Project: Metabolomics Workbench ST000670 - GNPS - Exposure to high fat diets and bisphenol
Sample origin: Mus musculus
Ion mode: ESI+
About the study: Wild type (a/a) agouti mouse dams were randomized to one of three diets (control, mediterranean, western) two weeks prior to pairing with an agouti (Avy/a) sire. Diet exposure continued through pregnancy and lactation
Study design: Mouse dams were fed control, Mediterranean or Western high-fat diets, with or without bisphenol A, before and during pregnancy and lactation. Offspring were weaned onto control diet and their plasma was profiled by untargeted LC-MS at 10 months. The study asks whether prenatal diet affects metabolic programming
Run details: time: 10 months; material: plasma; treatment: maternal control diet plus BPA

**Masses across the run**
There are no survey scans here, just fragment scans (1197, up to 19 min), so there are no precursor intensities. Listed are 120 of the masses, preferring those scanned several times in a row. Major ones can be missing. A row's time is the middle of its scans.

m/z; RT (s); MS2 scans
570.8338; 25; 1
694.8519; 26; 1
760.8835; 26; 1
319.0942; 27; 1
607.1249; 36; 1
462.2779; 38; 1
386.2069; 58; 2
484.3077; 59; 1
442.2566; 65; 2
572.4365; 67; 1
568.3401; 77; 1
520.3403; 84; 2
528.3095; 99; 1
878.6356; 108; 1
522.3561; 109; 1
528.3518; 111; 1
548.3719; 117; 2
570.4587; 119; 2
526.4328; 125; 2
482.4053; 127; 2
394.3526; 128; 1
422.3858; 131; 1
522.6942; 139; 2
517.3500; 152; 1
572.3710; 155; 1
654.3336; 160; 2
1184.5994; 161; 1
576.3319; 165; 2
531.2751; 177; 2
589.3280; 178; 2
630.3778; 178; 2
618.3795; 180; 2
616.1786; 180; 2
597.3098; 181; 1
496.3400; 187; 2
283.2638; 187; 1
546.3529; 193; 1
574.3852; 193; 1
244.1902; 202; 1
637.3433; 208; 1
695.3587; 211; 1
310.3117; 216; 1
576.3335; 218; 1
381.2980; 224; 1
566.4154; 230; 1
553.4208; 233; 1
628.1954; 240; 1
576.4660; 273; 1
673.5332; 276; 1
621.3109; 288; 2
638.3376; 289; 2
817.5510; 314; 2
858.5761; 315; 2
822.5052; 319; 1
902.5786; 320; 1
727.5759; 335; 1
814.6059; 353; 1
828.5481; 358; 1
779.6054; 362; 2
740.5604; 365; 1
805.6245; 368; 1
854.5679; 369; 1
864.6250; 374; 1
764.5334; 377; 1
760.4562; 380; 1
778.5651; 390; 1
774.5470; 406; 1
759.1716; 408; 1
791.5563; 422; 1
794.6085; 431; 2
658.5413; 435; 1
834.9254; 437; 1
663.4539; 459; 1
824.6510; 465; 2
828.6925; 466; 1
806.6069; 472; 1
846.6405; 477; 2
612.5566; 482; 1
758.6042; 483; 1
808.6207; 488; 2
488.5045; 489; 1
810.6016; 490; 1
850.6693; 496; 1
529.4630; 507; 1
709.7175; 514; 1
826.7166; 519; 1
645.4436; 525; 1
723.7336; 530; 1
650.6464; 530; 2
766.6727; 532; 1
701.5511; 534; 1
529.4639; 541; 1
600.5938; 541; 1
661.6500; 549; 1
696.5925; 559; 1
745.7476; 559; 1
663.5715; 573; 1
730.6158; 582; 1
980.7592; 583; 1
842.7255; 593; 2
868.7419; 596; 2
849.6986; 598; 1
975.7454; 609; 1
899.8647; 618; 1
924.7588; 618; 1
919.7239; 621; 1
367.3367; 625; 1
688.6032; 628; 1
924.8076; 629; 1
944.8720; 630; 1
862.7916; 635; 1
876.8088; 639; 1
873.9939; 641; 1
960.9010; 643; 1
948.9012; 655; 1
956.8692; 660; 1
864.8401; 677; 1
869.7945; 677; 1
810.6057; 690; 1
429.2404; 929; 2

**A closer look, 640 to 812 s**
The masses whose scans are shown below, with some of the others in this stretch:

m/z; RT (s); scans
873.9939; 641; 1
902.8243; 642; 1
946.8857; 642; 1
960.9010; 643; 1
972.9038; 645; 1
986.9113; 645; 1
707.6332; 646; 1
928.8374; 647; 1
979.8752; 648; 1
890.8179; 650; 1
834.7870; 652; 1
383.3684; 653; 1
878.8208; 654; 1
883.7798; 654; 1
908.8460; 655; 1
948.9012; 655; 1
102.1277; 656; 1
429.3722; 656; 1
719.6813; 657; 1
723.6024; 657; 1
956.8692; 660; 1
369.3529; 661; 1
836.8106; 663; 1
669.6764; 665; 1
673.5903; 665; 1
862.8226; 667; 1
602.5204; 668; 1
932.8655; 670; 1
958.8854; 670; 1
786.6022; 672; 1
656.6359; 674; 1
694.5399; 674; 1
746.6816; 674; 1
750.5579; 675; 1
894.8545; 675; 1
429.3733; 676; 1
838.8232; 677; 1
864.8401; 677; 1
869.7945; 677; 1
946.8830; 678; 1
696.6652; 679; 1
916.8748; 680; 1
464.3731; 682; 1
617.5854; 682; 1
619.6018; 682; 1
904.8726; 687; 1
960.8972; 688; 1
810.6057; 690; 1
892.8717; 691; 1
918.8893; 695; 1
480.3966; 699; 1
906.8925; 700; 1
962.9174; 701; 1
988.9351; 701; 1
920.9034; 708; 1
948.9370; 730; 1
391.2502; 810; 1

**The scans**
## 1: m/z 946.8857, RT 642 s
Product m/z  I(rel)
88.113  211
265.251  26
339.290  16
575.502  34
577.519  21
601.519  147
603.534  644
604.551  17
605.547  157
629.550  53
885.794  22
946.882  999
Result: Ion formula probably C60H116NO6+. Confidence 0.89.

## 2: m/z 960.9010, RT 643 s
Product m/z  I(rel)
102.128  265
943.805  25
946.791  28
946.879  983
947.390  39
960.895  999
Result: Ion formula probably C61H118NO6+. Confidence 0.80.

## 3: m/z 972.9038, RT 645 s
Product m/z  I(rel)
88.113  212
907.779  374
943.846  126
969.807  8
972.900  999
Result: Ion formula C62H118NO6+; adduct and structure open. A better scan would help confirm this.

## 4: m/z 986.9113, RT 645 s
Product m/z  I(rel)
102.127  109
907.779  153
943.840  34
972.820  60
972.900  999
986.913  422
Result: Ion formula probably C63H120NO6+. A better scan would help confirm this. Confidence 0.78.

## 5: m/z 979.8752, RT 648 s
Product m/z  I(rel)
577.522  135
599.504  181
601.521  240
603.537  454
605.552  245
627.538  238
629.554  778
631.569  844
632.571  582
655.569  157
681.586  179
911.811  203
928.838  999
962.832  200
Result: Precursor loses C5H8 to 911.811. Ion formula probably C62H116NaO6+.

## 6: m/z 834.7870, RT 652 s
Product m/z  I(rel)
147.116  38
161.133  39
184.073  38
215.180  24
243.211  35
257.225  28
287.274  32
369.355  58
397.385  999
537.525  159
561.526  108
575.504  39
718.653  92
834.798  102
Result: Fragments: 561.526 C37H69O3+, 537.525 C35H69O3+, 397.385 C29H49+. Ion formula probably C53H104NO5+.

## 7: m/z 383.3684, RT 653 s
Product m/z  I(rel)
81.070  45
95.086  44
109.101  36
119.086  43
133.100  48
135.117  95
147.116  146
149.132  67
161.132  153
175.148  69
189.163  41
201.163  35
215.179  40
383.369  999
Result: Ion formula C28H47+; adduct and structure open. Confidence 1.00. Class: Steroids and steroid derivatives.

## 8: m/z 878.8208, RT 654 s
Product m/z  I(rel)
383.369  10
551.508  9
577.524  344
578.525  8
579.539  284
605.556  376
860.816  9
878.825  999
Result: Level 3: TG 52:1 | C55H104O6 | [M+NH4]+.

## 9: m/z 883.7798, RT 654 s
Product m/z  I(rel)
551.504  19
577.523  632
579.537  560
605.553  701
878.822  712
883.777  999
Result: Appears at about the same time as scan 8, and together they fit one molecule, C55H104O6, as [M+NH4]+ there and [M+Na]+ here. The ion is then C55H104NaO6+.

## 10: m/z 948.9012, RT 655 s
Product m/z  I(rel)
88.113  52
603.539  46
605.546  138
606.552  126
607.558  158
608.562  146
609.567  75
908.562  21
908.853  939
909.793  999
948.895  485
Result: Fragment formulas: 608.562 C38H74NO4+, 605.546 C39H73O4+. Ion formula probably C60H118NO6+. Much of the strong signal is not assigned to this ion.

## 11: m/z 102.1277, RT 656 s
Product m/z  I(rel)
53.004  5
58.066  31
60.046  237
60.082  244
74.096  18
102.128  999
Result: Ion formula probably C6H16N+. Confidence 0.73. Class: Organonitrogen compounds. Possibly formed in the source.

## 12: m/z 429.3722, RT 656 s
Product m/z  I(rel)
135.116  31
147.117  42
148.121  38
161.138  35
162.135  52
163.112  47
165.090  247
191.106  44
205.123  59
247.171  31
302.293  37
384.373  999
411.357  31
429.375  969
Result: Formula candidates: C29H49O2+, score 0.62. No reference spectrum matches.

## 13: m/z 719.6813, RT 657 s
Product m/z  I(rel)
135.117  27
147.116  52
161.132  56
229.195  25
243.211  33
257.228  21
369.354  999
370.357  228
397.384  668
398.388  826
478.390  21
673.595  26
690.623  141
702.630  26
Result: Formula candidates: C49H87N2O+, score 0.13. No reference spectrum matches.

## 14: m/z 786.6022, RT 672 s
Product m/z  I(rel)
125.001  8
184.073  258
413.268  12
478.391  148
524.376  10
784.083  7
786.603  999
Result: [M+H]+ of PC 36:2, C44H84NO8P (rule-based lipid annotation).

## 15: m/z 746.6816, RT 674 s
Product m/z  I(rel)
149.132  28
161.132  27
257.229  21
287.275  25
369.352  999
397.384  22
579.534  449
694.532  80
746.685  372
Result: Ion formula C51H88NO2+; adduct and structure open. Confidence 1.00. Class: Steroids and steroid derivatives.

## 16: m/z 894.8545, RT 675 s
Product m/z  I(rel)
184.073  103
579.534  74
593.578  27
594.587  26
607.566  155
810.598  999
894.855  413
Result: Ion formula C56H112NO6+; adduct and structure open. A better scan would help confirm this. Much of the strong signal is not assigned to this ion.

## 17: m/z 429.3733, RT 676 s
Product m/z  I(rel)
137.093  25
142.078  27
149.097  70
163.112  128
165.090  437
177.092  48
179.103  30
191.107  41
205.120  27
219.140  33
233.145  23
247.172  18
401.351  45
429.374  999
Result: Fragment formulas: 219.140 C14H19O2+, 191.107 C12H15O2+, 177.092 C11H13O2+, 165.090 C10H13O2+, 163.112 C11H15O+, 149.097 C10H13O+. Ion formula C29H49O2+; adduct and structure open. Confidence 0.98. Class: Prenol lipids.
Ranked candidates for C29H48O2 [M+H]+:
  Cc1c(C)c2c(c(C)c1O)CCC(C)(C=CCC(C)CCCC(C)CCCC(C)C)O2: 26%
  something else: 74%

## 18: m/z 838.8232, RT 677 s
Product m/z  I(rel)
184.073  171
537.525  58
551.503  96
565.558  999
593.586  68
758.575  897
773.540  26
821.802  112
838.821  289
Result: Ion formula probably C53H108NO5+.

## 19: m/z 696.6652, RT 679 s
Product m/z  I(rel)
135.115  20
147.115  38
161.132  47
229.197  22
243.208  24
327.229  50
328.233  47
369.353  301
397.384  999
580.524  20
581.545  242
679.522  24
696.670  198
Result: Assigned ions: 397.384 C29H49+, 369.353 C27H45+, 161.132 C12H17+. [M+NH4]+ of C47H82O2: SE 29:1/18:1, CCCCCCCCC=CCCCCCCCC(=O)OC1CCC2(C)C(=CCC3C2CCC2(C)C(C(C)CCC(CC)C(C)C)CCC32)C1, or an isomer much like it. Confidence 0.96. Class: Steroids and steroid derivatives.
Ranked candidates for C47H82O2 [M+NH4]+:
  SE 29:1/18:1, CCCCCCCCC=CCCCCCCCC(=O)OC1CCC2(C)C(=CCC3C2CCC2(C)C(C(C)CCC(CC)C(C)C)CCC32)C1: 28%
  something else: 72%

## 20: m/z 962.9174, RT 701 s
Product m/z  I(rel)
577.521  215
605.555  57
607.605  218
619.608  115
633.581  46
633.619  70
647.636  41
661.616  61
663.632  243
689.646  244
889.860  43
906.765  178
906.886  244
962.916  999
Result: Ion formula probably C61H120NO6+. Confidence 0.84. Class: Glycerolipids.

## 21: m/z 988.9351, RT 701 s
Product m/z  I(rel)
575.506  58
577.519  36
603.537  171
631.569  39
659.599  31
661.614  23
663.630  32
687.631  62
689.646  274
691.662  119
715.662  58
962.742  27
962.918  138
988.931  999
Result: Ion formula C63H122NO6+; adduct and structure open. Confidence 1.00. Class: Glycerolipids.

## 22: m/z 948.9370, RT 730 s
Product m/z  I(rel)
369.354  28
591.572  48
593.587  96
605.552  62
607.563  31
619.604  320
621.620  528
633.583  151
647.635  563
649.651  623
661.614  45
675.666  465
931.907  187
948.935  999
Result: Fragments: 649.651 C43H85O3+, 647.635 C43H83O3+. Ion formula probably C61H122NO5+.

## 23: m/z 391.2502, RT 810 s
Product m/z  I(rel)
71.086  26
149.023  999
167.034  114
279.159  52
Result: Formula candidates: C23H35O5+, score 0.49. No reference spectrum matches.

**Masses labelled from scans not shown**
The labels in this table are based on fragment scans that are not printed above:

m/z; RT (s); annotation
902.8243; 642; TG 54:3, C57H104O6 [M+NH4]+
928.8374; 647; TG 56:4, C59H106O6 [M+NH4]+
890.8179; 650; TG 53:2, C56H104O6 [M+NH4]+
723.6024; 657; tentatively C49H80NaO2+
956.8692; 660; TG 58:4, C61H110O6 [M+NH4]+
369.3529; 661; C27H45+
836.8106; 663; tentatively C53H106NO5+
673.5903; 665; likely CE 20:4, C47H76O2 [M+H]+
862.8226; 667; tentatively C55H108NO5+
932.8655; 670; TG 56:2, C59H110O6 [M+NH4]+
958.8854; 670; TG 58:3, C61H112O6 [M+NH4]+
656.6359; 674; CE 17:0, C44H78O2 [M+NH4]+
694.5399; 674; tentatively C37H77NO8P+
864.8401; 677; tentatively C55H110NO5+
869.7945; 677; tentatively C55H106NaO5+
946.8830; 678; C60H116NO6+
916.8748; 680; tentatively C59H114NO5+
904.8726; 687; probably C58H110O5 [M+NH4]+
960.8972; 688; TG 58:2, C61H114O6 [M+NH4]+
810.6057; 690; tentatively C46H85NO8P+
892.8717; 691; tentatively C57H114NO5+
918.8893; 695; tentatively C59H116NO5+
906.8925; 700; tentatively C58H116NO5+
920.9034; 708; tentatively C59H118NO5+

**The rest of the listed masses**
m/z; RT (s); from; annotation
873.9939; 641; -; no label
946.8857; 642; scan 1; tentatively C60H116NO6+
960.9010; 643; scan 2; tentatively C61H118NO6+
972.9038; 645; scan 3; probably C62H118NO6+
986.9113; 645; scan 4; tentatively C63H120NO6+
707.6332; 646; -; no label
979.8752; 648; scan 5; tentatively C62H116NaO6+
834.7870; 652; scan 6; tentatively C53H104NO5+
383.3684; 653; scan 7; C28H47+
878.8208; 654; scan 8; TG 52:1, C55H104O6 [M+NH4]+
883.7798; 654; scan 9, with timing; probably [M+Na]+ of the molecule that gives 878.8208 (TG 52:1)
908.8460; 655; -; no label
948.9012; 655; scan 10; tentatively C60H118NO6+ (the spectrum may be mixed)
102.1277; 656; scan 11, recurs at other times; tentatively C6H16N+ (perhaps background, or a peak's tail)
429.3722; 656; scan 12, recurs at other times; no label (perhaps background, or a peak's tail)
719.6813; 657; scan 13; no label
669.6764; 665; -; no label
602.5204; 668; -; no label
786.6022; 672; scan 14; PC 36:2, C44H84NO8P [M+H]+
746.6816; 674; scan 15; C51H88NO2+
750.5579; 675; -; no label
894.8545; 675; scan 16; probably C56H112NO6+ (the spectrum may be mixed)
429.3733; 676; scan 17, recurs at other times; C29H49O2+ (perhaps background, or a peak's tail)
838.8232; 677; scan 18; tentatively C53H108NO5+
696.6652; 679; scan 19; SE 29:1/18:1 or an isomer, C47H82O2 [M+NH4]+
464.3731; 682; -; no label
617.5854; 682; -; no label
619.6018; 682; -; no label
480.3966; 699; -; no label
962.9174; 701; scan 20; tentatively C61H120NO6+
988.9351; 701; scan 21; C63H122NO6+
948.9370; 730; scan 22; tentatively C61H122NO5+
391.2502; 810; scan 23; no label

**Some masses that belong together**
- At 654 s, 2 masses probably come from one molecule, TG 52:1 (C55H104O6): 878.8208 [M+NH4]+ and 883.7798 [M+Na]+.